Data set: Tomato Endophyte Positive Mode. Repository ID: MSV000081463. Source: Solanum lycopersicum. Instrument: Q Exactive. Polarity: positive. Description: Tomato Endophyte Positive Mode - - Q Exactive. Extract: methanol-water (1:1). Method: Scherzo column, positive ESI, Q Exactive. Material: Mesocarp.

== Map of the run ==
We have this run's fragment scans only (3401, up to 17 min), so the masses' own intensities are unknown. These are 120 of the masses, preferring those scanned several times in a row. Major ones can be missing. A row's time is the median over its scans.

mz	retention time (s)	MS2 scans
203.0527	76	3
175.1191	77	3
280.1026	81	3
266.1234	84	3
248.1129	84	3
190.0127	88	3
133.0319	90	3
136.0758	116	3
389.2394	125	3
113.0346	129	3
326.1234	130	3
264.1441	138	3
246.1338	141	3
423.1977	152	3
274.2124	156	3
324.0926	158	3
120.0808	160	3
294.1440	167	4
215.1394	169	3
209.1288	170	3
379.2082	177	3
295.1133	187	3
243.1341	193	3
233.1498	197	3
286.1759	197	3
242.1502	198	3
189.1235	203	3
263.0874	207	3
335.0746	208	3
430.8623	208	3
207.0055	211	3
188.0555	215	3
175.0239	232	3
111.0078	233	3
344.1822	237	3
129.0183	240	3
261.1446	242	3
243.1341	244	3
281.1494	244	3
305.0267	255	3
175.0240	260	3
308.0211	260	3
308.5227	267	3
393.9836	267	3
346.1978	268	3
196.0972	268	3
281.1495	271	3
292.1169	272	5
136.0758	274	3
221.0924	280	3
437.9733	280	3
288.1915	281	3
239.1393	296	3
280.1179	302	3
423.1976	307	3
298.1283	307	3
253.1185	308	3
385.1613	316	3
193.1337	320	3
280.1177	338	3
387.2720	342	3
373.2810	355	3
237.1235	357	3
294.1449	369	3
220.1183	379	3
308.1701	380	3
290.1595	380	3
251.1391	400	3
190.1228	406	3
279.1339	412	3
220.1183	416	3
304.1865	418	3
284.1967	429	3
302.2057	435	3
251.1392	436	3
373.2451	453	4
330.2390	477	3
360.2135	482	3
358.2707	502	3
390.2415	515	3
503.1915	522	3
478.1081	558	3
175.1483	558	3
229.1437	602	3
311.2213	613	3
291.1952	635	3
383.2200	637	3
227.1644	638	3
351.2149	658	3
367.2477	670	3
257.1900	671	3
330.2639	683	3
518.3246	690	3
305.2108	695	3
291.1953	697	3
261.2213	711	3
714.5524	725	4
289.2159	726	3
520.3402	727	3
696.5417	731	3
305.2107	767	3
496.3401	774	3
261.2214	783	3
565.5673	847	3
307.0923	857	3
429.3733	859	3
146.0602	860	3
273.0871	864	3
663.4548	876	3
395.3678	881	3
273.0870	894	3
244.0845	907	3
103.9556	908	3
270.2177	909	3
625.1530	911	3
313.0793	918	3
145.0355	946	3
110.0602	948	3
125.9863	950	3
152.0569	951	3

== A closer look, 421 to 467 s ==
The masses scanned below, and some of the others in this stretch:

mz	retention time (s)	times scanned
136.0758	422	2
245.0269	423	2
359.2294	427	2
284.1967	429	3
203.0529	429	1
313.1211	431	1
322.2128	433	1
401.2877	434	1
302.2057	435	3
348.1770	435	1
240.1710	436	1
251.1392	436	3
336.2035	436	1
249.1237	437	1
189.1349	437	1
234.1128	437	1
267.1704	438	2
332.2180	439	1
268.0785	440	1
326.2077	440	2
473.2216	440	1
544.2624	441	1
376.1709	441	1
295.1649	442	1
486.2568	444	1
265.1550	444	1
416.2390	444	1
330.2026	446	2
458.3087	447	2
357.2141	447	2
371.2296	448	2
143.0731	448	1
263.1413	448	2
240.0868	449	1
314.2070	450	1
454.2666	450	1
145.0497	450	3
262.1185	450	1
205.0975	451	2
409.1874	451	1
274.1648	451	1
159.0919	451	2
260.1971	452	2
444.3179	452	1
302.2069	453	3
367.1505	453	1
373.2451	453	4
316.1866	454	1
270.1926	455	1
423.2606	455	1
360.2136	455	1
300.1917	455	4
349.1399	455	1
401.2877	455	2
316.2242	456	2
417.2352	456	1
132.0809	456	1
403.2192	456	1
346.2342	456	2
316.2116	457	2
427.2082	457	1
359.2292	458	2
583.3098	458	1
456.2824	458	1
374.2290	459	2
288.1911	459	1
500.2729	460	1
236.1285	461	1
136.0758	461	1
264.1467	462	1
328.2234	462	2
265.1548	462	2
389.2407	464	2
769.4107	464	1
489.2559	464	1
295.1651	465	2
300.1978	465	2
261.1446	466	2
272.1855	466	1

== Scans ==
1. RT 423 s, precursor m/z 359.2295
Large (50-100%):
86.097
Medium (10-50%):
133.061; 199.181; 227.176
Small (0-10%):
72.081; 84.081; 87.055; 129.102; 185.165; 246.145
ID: Tentatively Ile-Leu-Asn, CCC(C)C(N)C(=O)NC(CC(C)C)C(=O)NC(CC(N)=O)C(=O)O or a related isomer (C16H30N4O5, [M+H]+). Confidence 0.51. Class: Polypeptides.
Peak assignments:
246.145 = C10H20N3O4+
227.176 = C12H23N2O2+
199.181 = C11H23N2O+
133.061 = C4H9N2O3+
86.097 = C5H12N+
Chance of each structure for C16H30N4O5 [M+H]+:
Ile-Leu-Asn, CCC(C)C(N)C(=O)NC(CC(C)C)C(=O)NC(CC(N)=O)C(=O)O (0.09)
Leu-Leu-Asn, CC(C)CC(N)C(=O)NC(CC(C)C)C(=O)NC(CC(N)=O)C(=O)O (0.06)
Leu-Ile-Asn, CCC(C)C(NC(=O)C(N)CC(C)C)C(=O)NC(CC(N)=O)C(=O)O (0.05)
Ile-Ile-Asn, CCC(C)C(N)C(=O)NC(C(=O)NC(CC(N)=O)C(=O)O)C(C)CC (0.05)
none of these (0.75)

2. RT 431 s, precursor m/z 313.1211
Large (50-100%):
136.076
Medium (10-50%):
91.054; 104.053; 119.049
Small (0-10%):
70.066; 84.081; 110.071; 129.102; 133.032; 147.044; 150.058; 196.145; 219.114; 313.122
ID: Tentatively Tyr-Met, CSCCC(NC(=O)C(N)Cc1ccc(O)cc1)C(=O)O or a related isomer (C14H20N2O4S, [M+H]+). Confidence 0.65. Class: Carboxylic acids and derivatives.
Peak assignments:
313.122 = C14H21N2O4S+ precursor
150.058 = C5H12NO2S+
136.076 = C8H10NO+
119.049 = C8H7O+
104.053 = C4H10NS+
91.054 = C7H7+
84.081 = C5H10N+
70.066 = C4H8N+

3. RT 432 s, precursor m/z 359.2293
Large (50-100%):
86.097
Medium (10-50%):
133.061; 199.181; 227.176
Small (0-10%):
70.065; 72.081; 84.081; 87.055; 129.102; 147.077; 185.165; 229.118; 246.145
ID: Ion C16H31N4O5+, likely [M+H]+ of C16H30N4O5; structure open. Confidence 0.96. Class: Polypeptides.
Peak assignments:
246.145 = C10H20N3O4+
227.176 = C12H23N2O2+
199.181 = C11H23N2O+
133.061 = C4H9N2O3+
86.097 = C5H12N+
72.081 = C4H10N+

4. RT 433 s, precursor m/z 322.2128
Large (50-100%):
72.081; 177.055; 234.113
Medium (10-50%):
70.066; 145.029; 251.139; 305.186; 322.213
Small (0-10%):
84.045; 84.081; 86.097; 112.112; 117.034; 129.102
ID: Level 3: related to the [M+H]+ ion of a known compound, NCCCCNCCCNC(=O)C=Cc1ccccc1, with +CH2O2 (+46.0055 Da). 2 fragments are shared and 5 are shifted. Formula C17H27N3O3, [M+H]+. The formula is firmer than the structure.
Peak assignments:
322.213 = C17H28N3O3+ precursor
305.186 = C17H25N2O3+
251.139 = C13H19N2O3+
234.113 = C13H16NO3+
177.055 = C10H9O3+
112.112 = C7H14N+
72.081 = C4H10N+

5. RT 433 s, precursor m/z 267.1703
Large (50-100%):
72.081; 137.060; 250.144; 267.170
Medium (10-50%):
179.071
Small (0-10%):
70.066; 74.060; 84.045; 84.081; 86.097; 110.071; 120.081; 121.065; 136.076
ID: Ion C14H23N2O3+, likely [M+H]+ of C14H22N2O3; structure open. Confidence 0.98. Class: Phenols.
Peak assignments:
267.170 = C14H23N2O3+ precursor
250.144 = C14H20NO3+
179.071 = C10H11O3+
137.060 = C8H9O2+
136.076 = C8H10NO+
121.065 = C8H9O+
120.081 = C8H10N+
84.081 = C5H10N+
84.045 = C4H6NO+
74.060 = C3H8NO+
72.081 = C4H10N+
70.066 = C4H8N+
Chance of each structure for C14H22N2O3 [M+H]+:
COc1cc(CCC(=O)NCCCCN)ccc1O (0.58)
none of these (0.42)

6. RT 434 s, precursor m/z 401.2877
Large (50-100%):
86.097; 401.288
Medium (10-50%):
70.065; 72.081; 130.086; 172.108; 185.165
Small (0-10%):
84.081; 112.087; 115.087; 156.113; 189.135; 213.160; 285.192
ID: Ion C18H37N6O4+, likely [M+H]+ of C18H36N6O4; structure open. Confidence 0.98.
Peak assignments:
401.288 = C18H37N6O4+ precursor
285.192 = C13H25N4O3+
213.160 = C11H21N2O2+
189.135 = C7H17N4O2+
185.165 = C10H21N2O+
172.108 = C7H14N3O2+
156.113 = C7H14N3O+
130.086 = C6H12NO2+
115.087 = C5H11N2O+
112.087 = C5H10N3+
86.097 = C5H12N+
84.081 = C5H10N+
72.081 = C4H10N+
70.065 = C4H8N+

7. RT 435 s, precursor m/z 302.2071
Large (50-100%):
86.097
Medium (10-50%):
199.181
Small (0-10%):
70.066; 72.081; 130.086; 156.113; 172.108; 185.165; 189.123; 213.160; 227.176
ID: Ion C14H28N3O4+, likely [M+H]+ of C14H27N3O4; structure open. Confidence 0.96.
Peak assignments:
227.176 = C12H23N2O2+
199.181 = C11H23N2O+
189.123 = C8H17N2O3+
185.165 = C10H21N2O+
172.108 = C7H14N3O2+
156.113 = C7H14N3O+
130.086 = C6H12NO2+
86.097 = C5H12N+
72.081 = C4H10N+
70.066 = C4H8N+

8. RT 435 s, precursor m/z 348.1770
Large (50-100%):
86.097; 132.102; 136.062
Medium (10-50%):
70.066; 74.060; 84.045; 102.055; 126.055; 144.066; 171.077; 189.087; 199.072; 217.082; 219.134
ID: Tentatively Ser-Glu-Ile, CCC(C)C(NC(=O)C(CCC(=O)O)NC(=O)C(N)CO)C(=O)O or a related isomer (C14H25N3O7, [M+H]+). Confidence 0.51.
Peak assignments:
219.134 = C9H19N2O4+
217.082 = C8H13N2O5+
199.072 = C8H11N2O4+
189.087 = C7H13N2O4+
171.077 = C7H11N2O3+
144.066 = C6H10NO3+
132.102 = C6H14NO2+
126.055 = C6H8NO2+
102.055 = C4H8NO2+
86.097 = C5H12N+
84.045 = C4H6NO+
74.060 = C3H8NO+
70.066 = C4H8N+
Chance of each structure for C14H25N3O7 [M+H]+:
Ser-Glu-Ile, CCC(C)C(NC(=O)C(CCC(=O)O)NC(=O)C(N)CO)C(=O)O (0.08)
Ser-Glu-Leu, CC(C)CC(NC(=O)C(CCC(=O)O)NC(=O)C(N)CO)C(=O)O (0.08)
none of these (0.84)

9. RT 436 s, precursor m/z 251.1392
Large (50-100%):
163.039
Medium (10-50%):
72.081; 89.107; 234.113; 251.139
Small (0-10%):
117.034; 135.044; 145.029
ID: C13H18N2O3, seen as [M+H]+. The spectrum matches Caffeoyl putrescin, NCCCCNC(=O)C=Cc1ccc(O)c(O)c1 (MSI level 2).
Peak assignments:
251.139 = C13H19N2O3+ precursor
234.113 = C13H16NO3+
163.039 = C9H7O3+ caffeoyl acylium
135.044 = C8H7O2+ (*C=Cc1ccc(O)c(O)c1)
117.034 = C8H5O+
89.107 = C4H13N2+ (*NCCCCN)
72.081 = C4H10N+ (*CCCCN)

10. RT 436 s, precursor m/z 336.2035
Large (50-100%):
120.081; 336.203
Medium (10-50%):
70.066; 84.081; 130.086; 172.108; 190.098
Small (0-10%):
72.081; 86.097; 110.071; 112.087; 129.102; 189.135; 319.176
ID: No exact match. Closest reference: 2-(2-amino-3-phenylpropanamido)-5-carbamimidamidopentanoic acid, NC(N)=NCCCC(NC(=O)C(N)Cc1ccccc1)C(=O)O ([M+H]+ 322.1874), shifted by +14.0157 (+CH2). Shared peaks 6, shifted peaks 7. That gives C16H25N5O3 ([M+H]+). Reads as one more CH2 (methylated form or homolog). The formula is firmer than the structure.
Peak assignments:
336.203 = C16H26N5O3+ precursor
319.176 = C16H23N4O3+
190.098 = C10H12N3O+
189.135 = C7H17N4O2+
172.108 = C7H14N3O2+
130.086 = C6H12NO2+
129.102 = C6H13N2O+
120.081 = C8H10N+
112.087 = C5H10N3+
86.097 = C5H12N+
84.081 = C5H10N+
72.081 = C4H10N+
70.066 = C4H8N+

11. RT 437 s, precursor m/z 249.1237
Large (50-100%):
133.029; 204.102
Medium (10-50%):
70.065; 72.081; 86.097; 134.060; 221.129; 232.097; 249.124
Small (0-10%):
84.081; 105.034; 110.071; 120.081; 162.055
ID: The ion is C13H17N2O3+. Confidence 0.98.
Peak assignments:
249.124 = C13H17N2O3+ precursor
232.097 = C13H14NO3+
221.129 = C12H17N2O2+
204.102 = C12H14NO2+
162.055 = C9H8NO2+
134.060 = C8H8NO+
133.029 = C8H5O2+
120.081 = C8H10N+
105.034 = C7H5O+
86.097 = C5H12N+
84.081 = C5H10N+
72.081 = C4H10N+
70.065 = C4H8N+
Chance of each structure for C13H16N2O3 [M+H]+:
NCCCCNC(=O)C=CC1=CC(=O)C(=O)C=C1 (in silico) (0.17)
none of these (0.83)

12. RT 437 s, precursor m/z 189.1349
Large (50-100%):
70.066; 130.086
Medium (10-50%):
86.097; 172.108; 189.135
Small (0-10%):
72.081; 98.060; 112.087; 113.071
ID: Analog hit: Arginine | N=C(N)NCCCC(N)C(=O)O | [M+H]+ | delta +14.0157 | +CH2. 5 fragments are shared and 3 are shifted. Formula C7H16N4O2, [M+H]+. Most simply one more CH2 (methylated form or homolog), position undetermined. The formula is firmer than the structure.
Peak assignments:
189.135 = C7H17N4O2+ precursor
172.108 = C7H14N3O2+
130.086 = C6H12NO2+
113.071 = C5H9N2O+
112.087 = C5H10N3+
98.060 = C5H8NO+
86.097 = C5H12N+
72.081 = C4H10N+
70.066 = C4H8N+

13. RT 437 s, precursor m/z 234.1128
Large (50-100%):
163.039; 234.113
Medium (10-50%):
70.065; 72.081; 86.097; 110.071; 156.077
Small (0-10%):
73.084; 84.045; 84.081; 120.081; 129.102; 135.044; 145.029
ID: Comes out with scan 9, and together they fit one molecule, C13H18N2O3, as [M+H]+ there and [M+H-NH3]+ here. From this scan alone: [M+H]+ of C13H15NO3; best candidate, uncertain: 3-(3,4-dihydroxyphenyl)-1-pyrrolidin-1-ylprop-2-en-1-one, O=C(C=Cc1ccc(O)c(O)c1)N1CCCC1. Confidence 0.57.
Peak assignments:
234.113 = C13H16NO3+ precursor
163.039 = C9H7O3+
145.029 = C9H5O2+
135.044 = C8H7O2+
86.097 = C5H12N+
84.081 = C5H10N+
84.045 = C4H6NO+
72.081 = C4H10N+
70.065 = C4H8N+
Chance of each structure for C13H15NO3 [M+H]+:
3-(3,4-dihydroxyphenyl)-1-pyrrolidin-1-ylprop-2-en-1-one, O=C(C=Cc1ccc(O)c(O)c1)N1CCCC1 (0.57)
none of these (0.43)

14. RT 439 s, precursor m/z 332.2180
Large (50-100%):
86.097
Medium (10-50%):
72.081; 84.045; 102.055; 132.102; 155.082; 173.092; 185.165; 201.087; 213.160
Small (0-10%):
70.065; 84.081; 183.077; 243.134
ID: Ion C15H30N3O5+, likely [M+H]+ of C15H29N3O5; structure open. Confidence 0.99.
Peak assignments:
243.134 = C11H19N2O4+
213.160 = C11H21N2O2+
201.087 = C8H13N2O4+
185.165 = C10H21N2O+
173.092 = C7H13N2O3+
155.082 = C7H11N2O2+
132.102 = C6H14NO2+
102.055 = C4H8NO2+
86.097 = C5H12N+
84.081 = C5H10N+
84.045 = C4H6NO+
72.081 = C4H10N+
70.065 = C4H8N+

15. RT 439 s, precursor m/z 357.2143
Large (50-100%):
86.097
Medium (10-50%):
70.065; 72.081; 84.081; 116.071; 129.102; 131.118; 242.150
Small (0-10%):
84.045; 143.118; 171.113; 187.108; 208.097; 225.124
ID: Ion C16H29N4O5+, likely [M+H]+ of C16H28N4O5; structure open. Confidence 0.96.
Peak assignments:
242.150 = C11H20N3O3+
225.124 = C11H17N2O3+
208.097 = C11H14NO3+
187.108 = C8H15N2O3+
171.113 = C8H15N2O2+
143.118 = C7H15N2O+
131.118 = C6H15N2O+
129.102 = C6H13N2O+
116.071 = C5H10NO2+
86.097 = C5H12N+
84.081 = C5H10N+
84.045 = C4H6NO+
72.081 = C4H10N+
70.065 = C4H8N+
Chance of each structure for C16H28N4O5 [M+H]+:
Ile-Gln-Pro, CCC(C)C(N)C(=O)NC(CCC(N)=O)C(=O)N1CCCC1C(=O)O (0.29)
Leu-Gln-Pro, CC(C)CC(N)C(=O)NC(CCC(N)=O)C(=O)N1CCCC1C(=O)O (0.06)
none of these (0.65)

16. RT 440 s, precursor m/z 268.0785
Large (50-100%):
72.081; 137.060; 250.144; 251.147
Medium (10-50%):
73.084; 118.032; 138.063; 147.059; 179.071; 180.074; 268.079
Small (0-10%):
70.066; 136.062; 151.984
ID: Low-mass fragments fit 136.062 C5H6N5+, 72.081 C4H10N+, 70.066 C4H8N+. No confident formula. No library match.

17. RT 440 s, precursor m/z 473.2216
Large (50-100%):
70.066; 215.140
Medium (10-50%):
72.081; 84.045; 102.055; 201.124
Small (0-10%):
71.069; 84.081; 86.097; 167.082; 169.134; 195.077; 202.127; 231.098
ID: Low-mass fragments fit 102.055 C4H8NO2+, 84.045 C4H6NO+, 72.081 C4H10N+, 70.066 C4H8N+. No confident formula. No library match.

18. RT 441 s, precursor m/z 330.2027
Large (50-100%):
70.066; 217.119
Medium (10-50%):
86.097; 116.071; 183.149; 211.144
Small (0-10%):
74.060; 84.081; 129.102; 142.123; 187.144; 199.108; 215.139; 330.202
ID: Tentatively Ile-Pro-Thr, CCC(C)C(N)C(=O)N1CCCC1C(=O)NC(C(=O)O)C(C)O or a related isomer (C15H27N3O5, [M+H]+). Confidence 0.60.
Peak assignments:
330.202 = C15H28N3O5+ precursor
217.119 = C9H17N2O4+
215.139 = C10H19N2O3+
211.144 = C11H19N2O2+
199.108 = C9H15N2O3+
187.144 = C9H19N2O2+
183.149 = C10H19N2O+
142.123 = C8H16NO+
129.102 = C6H13N2O+
116.071 = C5H10NO2+
86.097 = C5H12N+
84.081 = C5H10N+
74.060 = C3H8NO+
70.066 = C4H8N+

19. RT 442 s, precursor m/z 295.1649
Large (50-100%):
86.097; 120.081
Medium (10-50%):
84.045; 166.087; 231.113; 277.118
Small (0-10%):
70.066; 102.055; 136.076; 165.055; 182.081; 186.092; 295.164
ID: Tentatively H-Leu-Tyr-OH, CC(C)CC(N)C(=O)NC(Cc1ccc(O)cc1)C(=O)O or a related isomer (C15H22N2O4, [M+H]+). Confidence 0.55.
Peak assignments:
295.164 = C15H23N2O4+ precursor
231.113 = C13H15N2O2+
186.092 = C12H12NO+
182.081 = C9H12NO3+
166.087 = C9H12NO2+
136.076 = C8H10NO+
120.081 = C8H10N+
102.055 = C4H8NO2+
86.097 = C5H12N+
84.045 = C4H6NO+

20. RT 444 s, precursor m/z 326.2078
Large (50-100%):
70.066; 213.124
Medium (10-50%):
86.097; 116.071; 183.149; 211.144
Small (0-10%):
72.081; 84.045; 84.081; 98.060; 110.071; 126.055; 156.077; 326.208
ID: Tentatively Ile-Pro-Pro, CCC(C)C(N)C(=O)N1CCCC1C(=O)N1CCCC1C(=O)O or a related isomer (C16H27N3O4, [M+H]+). Confidence 0.57.
Peak assignments:
326.208 = C16H28N3O4+ precursor
213.124 = C10H17N2O3+
211.144 = C11H19N2O2+
183.149 = C10H19N2O+
116.071 = C5H10NO2+
110.071 = C5H8N3+
98.060 = C5H8NO+
86.097 = C5H12N+
84.081 = C5H10N+
70.066 = C4H8N+

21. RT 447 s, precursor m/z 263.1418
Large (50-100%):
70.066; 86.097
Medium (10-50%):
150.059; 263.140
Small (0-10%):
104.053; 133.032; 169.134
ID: Ion C11H23N2O3S+, likely [M+H]+ of C11H22N2O3S; structure open. Confidence 0.94. Class: Carboxylic acids and derivatives.
Peak assignments:
263.140 = C11H23N2O3S+ precursor
150.059 = C5H12NO2S+
133.032 = C5H9O2S+
104.053 = C4H10NS+
86.097 = C5H12N+
70.066 = C4H8N+
Chance of each structure for C11H22N2O3S [M+H]+:
Leu-met, CSCCC(NC(=O)C(N)CC(C)C)C(=O)O (0.17)
H-Ile-Met-OH, CCC(C)C(N)C(=O)NC(CCSC)C(=O)O (0.07)
none of these (0.76)

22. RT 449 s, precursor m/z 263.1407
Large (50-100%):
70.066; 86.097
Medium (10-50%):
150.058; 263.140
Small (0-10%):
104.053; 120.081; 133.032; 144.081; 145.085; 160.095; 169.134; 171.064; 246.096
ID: Low-mass fragments fit 86.097 C5H12N+, 70.066 C4H8N+. No confident formula. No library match.

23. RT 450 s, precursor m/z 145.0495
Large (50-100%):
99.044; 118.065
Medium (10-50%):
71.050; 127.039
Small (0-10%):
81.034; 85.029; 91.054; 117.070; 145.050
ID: The ion is C6H9O4+.

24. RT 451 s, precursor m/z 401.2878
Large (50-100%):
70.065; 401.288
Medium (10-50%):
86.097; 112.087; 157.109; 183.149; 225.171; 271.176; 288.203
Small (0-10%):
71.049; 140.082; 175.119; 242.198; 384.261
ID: Tentatively Arg-Ile-Ile, CCC(C)C(NC(=O)C(NC(=O)C(N)CCCN=C(N)N)C(C)CC)C(=O)O or a related isomer (C18H36N6O4, [M+H]+). Confidence 0.52.
Peak assignments:
401.288 = C18H37N6O4+ precursor
384.261 = C18H34N5O4+
288.203 = C12H26N5O3+
271.176 = C12H23N4O3+
242.198 = C11H24N5O+
225.171 = C11H21N4O+
183.149 = C10H19N2O+
175.119 = C6H15N4O2+
157.109 = C6H13N4O+
140.082 = C6H10N3O+
112.087 = C5H10N3+
86.097 = C5H12N+
71.049 = C4H7O+
70.065 = C4H8N+
Chance of each structure for C18H36N6O4 [M+H]+:
Arg-Ile-Ile, CCC(C)C(NC(=O)C(NC(=O)C(N)CCCN=C(N)N)C(C)CC)C(=O)O (0.10)
Arg-Leu-Leu, CC(C)CC(NC(=O)C(CC(C)C)NC(=O)C(N)CCCN=C(N)N)C(=O)O (0.05)
Arg-Leu-Ile, CCC(C)C(NC(=O)C(CC(C)C)NC(=O)C(N)CCCN=C(N)N)C(=O)O (0.04)
none of these (0.81)

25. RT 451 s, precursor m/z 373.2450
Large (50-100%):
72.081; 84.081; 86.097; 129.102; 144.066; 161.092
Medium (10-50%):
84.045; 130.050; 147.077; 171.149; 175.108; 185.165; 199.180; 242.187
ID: Tentatively Ile-Ile-Gln, CCC(C)C(N)C(=O)NC(C(=O)NC(CCC(N)=O)C(=O)O)C(C)CC or a related isomer (C17H32N4O5, [M+H]+). Confidence 0.52.
Peak assignments:
242.187 = C12H24N3O2+
199.180 = C11H23N2O+
185.165 = C10H21N2O+
175.108 = C7H15N2O3+
171.149 = C9H19N2O+
161.092 = C6H13N2O3+
147.077 = C5H11N2O3+
144.066 = C6H10NO3+
130.050 = C5H8NO3+
129.102 = C6H13N2O+
86.097 = C5H12N+
84.081 = C5H10N+
84.045 = C4H6NO+
72.081 = C4H10N+
Chance of each structure for C17H32N4O5 [M+H]+:
Ile-Ile-Gln, CCC(C)C(N)C(=O)NC(C(=O)NC(CCC(N)=O)C(=O)O)C(C)CC (0.15)
Ile-Leu-Gln, CCC(C)C(N)C(=O)NC(CC(C)C)C(=O)NC(CCC(N)=O)C(=O)O (0.05)
Leu-Ile-Gln, CCC(C)C(NC(=O)C(N)CC(C)C)C(=O)NC(CCC(N)=O)C(=O)O (0.04)
Leu-Leu-Gln, CC(C)CC(N)C(=O)NC(CC(C)C)C(=O)NC(CCC(N)=O)C(=O)O (0.04)
none of these (0.72)

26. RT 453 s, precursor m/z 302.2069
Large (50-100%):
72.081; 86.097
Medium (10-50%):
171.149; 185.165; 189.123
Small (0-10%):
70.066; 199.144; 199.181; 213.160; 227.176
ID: Tentatively Ile-Val-Ala, CCC(C)C(N)C(=O)NC(C(=O)NC(C)C(=O)O)C(C)C or a related isomer (C14H27N3O4, [M+H]+). Confidence 0.51.
Peak assignments:
213.160 = C11H21N2O2+
199.181 = C11H23N2O+
199.144 = C10H19N2O2+
189.123 = C8H17N2O3+
185.165 = C10H21N2O+
171.149 = C9H19N2O+
86.097 = C5H12N+
72.081 = C4H10N+
Chance of each structure for C14H27N3O4 [M+H]+:
Ile-Val-Ala, CCC(C)C(N)C(=O)NC(C(=O)NC(C)C(=O)O)C(C)C (0.14)
Val-Ile-Ala, CCC(C)C(NC(=O)C(N)C(C)C)C(=O)NC(C)C(=O)O (0.04)
Leu-Val-Ala, CC(C)CC(N)C(=O)NC(C(=O)NC(C)C(=O)O)C(C)C (0.03)
none of these (0.79)

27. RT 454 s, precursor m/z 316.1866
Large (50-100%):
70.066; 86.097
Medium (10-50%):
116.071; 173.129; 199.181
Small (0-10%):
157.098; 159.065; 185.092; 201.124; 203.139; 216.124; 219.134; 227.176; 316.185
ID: Ion C14H26N3O5+, likely [M+H]+ of C14H25N3O5; structure open. Confidence 0.99.
Peak assignments:
316.185 = C14H26N3O5+ precursor
227.176 = C12H23N2O2+
219.134 = C9H19N2O4+
216.124 = C10H18NO4+
203.139 = C9H19N2O3+
199.181 = C11H23N2O+
185.092 = C8H13N2O3+
173.129 = C8H17N2O2+
157.098 = C7H13N2O2+
116.071 = C5H10NO2+
86.097 = C5H12N+
70.066 = C4H8N+
Chance of each structure for C14H25N3O5 [M+H]+:
Ser-Ile-Pro, CCC(C)C(NC(=O)C(N)CO)C(=O)N1CCCC1C(=O)O (0.17)
Ser-Leu-Pro, CC(C)CC(NC(=O)C(N)CO)C(=O)N1CCCC1C(=O)O (0.05)
Ile-Ser-Pro, CCC(C)C(N)C(=O)NC(CO)C(=O)N1CCCC1C(=O)O (0.05)
none of these (0.73)

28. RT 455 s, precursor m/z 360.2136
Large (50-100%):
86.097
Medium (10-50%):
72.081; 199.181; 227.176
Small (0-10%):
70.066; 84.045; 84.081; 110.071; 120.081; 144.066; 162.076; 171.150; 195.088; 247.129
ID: Ion C16H30N3O6+, likely [M+H]+ of C16H29N3O6; structure open. Confidence 0.98.
Peak assignments:
247.129 = C10H19N2O5+
227.176 = C12H23N2O2+
199.181 = C11H23N2O+
171.150 = C9H19N2O+
162.076 = C6H12NO4+
86.097 = C5H12N+
72.081 = C4H10N+
70.066 = C4H8N+
Chance of each structure for C16H29N3O6 [M+H]+:
Ile-Ile-Asp, CCC(C)C(N)C(=O)NC(C(=O)NC(CC(=O)O)C(=O)O)C(C)CC (0.11)
Ile-Leu-Asp, CCC(C)C(N)C(=O)NC(CC(C)C)C(=O)NC(CC(=O)O)C(=O)O (0.09)
Leu-Ile-Asp, CCC(C)C(NC(=O)C(N)CC(C)C)C(=O)NC(CC(=O)O)C(=O)O (0.08)
Leu-Leu-Asp, CC(C)CC(N)C(=O)NC(CC(C)C)C(=O)NC(CC(=O)O)C(=O)O (0.06)
none of these (0.66)

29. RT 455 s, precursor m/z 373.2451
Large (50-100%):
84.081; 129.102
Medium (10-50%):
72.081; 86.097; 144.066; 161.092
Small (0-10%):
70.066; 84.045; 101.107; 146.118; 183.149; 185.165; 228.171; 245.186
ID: Ion C17H33N4O5+, likely [M+H]+ of C17H32N4O5; structure open. Confidence 0.85.
Peak assignments:
245.186 = C12H25N2O3+
228.171 = C11H22N3O2+
185.165 = C10H21N2O+
183.149 = C10H19N2O+
161.092 = C6H13N2O3+
146.118 = C7H16NO2+
144.066 = C6H10NO3+
129.102 = C6H13N2O+
101.107 = C5H13N2+
86.097 = C5H12N+
84.081 = C5H10N+
84.045 = C4H6NO+
72.081 = C4H10N+
70.066 = C4H8N+

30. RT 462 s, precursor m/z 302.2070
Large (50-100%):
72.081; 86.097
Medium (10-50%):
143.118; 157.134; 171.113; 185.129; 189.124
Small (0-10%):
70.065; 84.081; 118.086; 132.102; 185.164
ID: Ion C14H28N3O4+, likely [M+H]+ of C14H27N3O4; structure open. Confidence 0.98.
Peak assignments:
189.124 = C8H17N2O3+
185.129 = C9H17N2O2+
171.113 = C8H15N2O2+
157.134 = C8H17N2O+
143.118 = C7H15N2O+
132.102 = C6H14NO2+
118.086 = C5H12NO2+
86.097 = C5H12N+
72.081 = C4H10N+
70.065 = C4H8N+

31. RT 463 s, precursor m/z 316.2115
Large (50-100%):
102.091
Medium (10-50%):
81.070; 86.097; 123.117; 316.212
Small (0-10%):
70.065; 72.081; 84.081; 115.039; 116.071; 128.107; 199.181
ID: Ion C16H30NO5+, likely [M+H]+ of C16H29NO5; structure open. Confidence 0.97. Class: Fatty Acyls.
Peak assignments:
316.212 = C16H30NO5+ precursor
128.107 = C7H14NO+
123.117 = C9H15+
115.039 = C5H7O3+
102.091 = C5H12NO+
86.097 = C5H12N+
84.081 = C5H10N+
81.070 = C6H9+
72.081 = C4H10N+
Chance of each structure for C16H29NO5 [M+H]+:
COC(=O)CCC(=O)OCCN1C(C)(C)CC(O)CC1(C)C (0.10)
CC1(C)CC(OC(=O)CCCC(=O)O)CC(C)(C)N1CCO (in silico) (0.04)
COC(=O)CCC(=O)OC1CC(C)(C)N(CCO)C(C)(C)C1 (in silico) (0.04)
none of these (0.82)

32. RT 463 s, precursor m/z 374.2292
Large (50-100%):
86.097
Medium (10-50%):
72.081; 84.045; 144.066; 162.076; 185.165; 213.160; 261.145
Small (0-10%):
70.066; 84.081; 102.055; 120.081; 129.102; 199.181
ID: Ion C17H32N3O6+, likely [M+H]+ of C17H31N3O6; structure open. Confidence 0.97.
Peak assignments:
261.145 = C11H21N2O5+
213.160 = C11H21N2O2+
199.181 = C11H23N2O+
185.165 = C10H21N2O+
162.076 = C6H12NO4+
144.066 = C6H10NO3+
129.102 = C6H13N2O+
102.055 = C4H8NO2+
86.097 = C5H12N+
84.081 = C5H10N+
84.045 = C4H6NO+
72.081 = C4H10N+
70.066 = C4H8N+

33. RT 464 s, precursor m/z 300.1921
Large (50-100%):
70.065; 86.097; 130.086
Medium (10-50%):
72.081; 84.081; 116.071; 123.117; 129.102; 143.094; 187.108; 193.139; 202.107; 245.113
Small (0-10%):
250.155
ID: Ion formula probably C14H26N3O4+. Confidence 0.53.
Peak assignments:
250.155 = C13H20N3O2+
202.107 = C9H16NO4+
187.108 = C8H15N2O3+
130.086 = C6H12NO2+
129.102 = C6H13N2O+
123.117 = C9H15+
116.071 = C5H10NO2+
86.097 = C5H12N+
84.081 = C5H10N+
72.081 = C4H10N+
70.065 = C4H8N+
Chance of each structure for C14H25N3O4 [M+H]+:
Leu-Ala-Pro, CC(C)CC(N)C(=O)NC(C)C(=O)N1CCCC1C(=O)O (0.06)
Ala-Ile-Pro, CCC(C)C(NC(=O)C(C)N)C(=O)N1CCCC1C(=O)O (0.05)
CCC(C)C(N)C(=O)NCC(=O)N1CCCC1C(=O)OC (in silico) (0.04)
none of these (0.85)

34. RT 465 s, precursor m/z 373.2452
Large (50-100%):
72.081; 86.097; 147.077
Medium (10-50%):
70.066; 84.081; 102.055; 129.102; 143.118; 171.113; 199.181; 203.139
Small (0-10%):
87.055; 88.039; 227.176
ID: Ion C17H33N4O5+, likely [M+H]+ of C17H32N4O5; structure open. Confidence 0.99. Class: Polypeptides.
Peak assignments:
227.176 = C12H23N2O2+
203.139 = C9H19N2O3+
199.181 = C11H23N2O+
171.113 = C8H15N2O2+
147.077 = C5H11N2O3+
143.118 = C7H15N2O+
129.102 = C6H13N2O+
102.055 = C4H8NO2+
88.039 = C3H6NO2+
87.055 = C3H7N2O+
86.097 = C5H12N+
84.081 = C5H10N+
72.081 = C4H10N+
70.066 = C4H8N+

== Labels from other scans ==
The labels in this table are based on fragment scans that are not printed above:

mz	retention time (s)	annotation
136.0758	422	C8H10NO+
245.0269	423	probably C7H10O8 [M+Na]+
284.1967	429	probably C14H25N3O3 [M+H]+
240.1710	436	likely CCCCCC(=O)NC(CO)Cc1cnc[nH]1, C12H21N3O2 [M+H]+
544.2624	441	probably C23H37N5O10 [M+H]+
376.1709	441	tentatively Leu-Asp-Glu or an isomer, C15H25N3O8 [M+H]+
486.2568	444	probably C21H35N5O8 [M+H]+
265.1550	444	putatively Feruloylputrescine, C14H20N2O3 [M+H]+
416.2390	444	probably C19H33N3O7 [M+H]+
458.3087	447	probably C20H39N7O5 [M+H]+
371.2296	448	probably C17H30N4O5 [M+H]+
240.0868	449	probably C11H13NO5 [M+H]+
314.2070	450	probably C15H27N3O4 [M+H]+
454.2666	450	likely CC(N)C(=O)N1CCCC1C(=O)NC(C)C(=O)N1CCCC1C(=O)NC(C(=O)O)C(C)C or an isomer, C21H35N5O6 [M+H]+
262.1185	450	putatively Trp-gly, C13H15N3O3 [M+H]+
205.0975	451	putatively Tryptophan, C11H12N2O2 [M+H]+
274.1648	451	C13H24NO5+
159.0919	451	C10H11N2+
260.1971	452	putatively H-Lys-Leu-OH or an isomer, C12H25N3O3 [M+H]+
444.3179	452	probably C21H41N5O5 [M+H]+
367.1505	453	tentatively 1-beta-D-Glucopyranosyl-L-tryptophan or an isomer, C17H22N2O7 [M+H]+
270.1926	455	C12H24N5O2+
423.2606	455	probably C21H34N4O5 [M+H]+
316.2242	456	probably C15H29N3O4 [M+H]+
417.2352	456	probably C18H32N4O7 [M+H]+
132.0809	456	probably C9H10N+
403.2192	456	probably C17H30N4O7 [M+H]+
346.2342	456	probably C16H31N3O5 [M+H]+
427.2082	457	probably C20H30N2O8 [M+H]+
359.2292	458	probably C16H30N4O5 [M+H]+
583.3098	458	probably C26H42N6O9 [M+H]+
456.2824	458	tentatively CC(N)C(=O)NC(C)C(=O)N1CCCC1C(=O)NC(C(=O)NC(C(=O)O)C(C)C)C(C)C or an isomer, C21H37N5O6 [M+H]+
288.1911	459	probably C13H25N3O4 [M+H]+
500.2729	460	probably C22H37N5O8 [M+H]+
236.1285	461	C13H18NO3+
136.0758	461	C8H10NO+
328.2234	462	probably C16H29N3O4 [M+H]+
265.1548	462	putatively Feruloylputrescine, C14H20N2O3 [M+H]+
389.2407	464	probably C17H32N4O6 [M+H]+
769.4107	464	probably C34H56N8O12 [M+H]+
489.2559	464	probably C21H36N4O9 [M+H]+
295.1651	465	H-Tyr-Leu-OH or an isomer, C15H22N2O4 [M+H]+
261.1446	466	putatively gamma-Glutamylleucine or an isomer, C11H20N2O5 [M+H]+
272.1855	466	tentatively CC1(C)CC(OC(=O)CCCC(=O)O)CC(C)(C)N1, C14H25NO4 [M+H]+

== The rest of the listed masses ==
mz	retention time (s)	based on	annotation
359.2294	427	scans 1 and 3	tentatively Ile-Leu-Asn or an isomer, C16H30N4O5 [M+H]+
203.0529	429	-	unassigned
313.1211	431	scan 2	tentatively Tyr-Met or an isomer, C14H20N2O4S [M+H]+
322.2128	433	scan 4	probably C17H27N3O3 [M+H]+
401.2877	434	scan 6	probably C18H36N6O4 [M+H]+
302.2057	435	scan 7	probably C14H27N3O4 [M+H]+
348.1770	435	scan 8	tentatively Ser-Glu-Ile or an isomer, C14H25N3O7 [M+H]+
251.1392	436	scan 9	putatively Caffeoyl putrescin, C13H18N2O3 [M+H]+
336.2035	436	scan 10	probably C16H25N5O3 [M+H]+
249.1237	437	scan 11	C13H17N2O3+
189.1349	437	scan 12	probably C7H16N4O2 [M+H]+
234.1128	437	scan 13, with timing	tentatively 3-(3,4-dihydroxyphenyl)-1-pyrrolidin-1-ylprop-2-en-1-one, C13H15NO3 [M+H]+, though it may just be [M+H-NH3]+ of the molecule that gives 251.1392 (putatively Caffeoyl putrescin)
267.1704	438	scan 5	probably C14H22N2O3 [M+H]+
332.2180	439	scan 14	probably C15H29N3O5 [M+H]+
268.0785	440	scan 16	unassigned
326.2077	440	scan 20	tentatively Ile-Pro-Pro or an isomer, C16H27N3O4 [M+H]+
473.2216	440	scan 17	unassigned
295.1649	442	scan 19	tentatively H-Leu-Tyr-OH or an isomer, C15H22N2O4 [M+H]+
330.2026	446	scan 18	tentatively Ile-Pro-Thr or an isomer, C15H27N3O5 [M+H]+
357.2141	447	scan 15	probably C16H28N4O5 [M+H]+
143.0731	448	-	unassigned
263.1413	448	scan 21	probably C11H22N2O3S [M+H]+
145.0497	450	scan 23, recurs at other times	probably C6H9O4+ (perhaps background, or a peak's tail)
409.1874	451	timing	probably [2M+H]+ of the molecule that gives 205.0975 (putatively Tryptophan)
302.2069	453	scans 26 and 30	tentatively Ile-Val-Ala or an isomer, C14H27N3O4 [M+H]+
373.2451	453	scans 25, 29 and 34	tentatively Ile-Ile-Gln or an isomer, C17H32N4O5 [M+H]+
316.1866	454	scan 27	probably C14H25N3O5 [M+H]+
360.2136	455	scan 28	probably C16H29N3O6 [M+H]+
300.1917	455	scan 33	tentatively C14H26N3O4+
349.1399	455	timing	probably [M+H-H2O]+ of the molecule that gives 367.1505 (tentatively 1-beta-D-Glucopyranosyl-L-tryptophan or an isomer)
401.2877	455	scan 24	tentatively Arg-Ile-Ile or an isomer, C18H36N6O4 [M+H]+
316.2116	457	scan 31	probably C16H29NO5 [M+H]+
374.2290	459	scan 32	probably C17H31N3O6 [M+H]+
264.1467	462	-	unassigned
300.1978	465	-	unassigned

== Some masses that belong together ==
- At 451 s, 2 masses probably come from one molecule, putatively Tryptophan (C11H12N2O2): 205.0975 [M+H]+ and 409.1874 [2M+H]+.
- At 453 s, 2 masses probably come from one molecule, tentatively 1-beta-D-Glucopyranosyl-L-tryptophan or an isomer (C17H22N2O7): 367.1505 [M+H]+ and 349.1399 [M+H-H2O]+.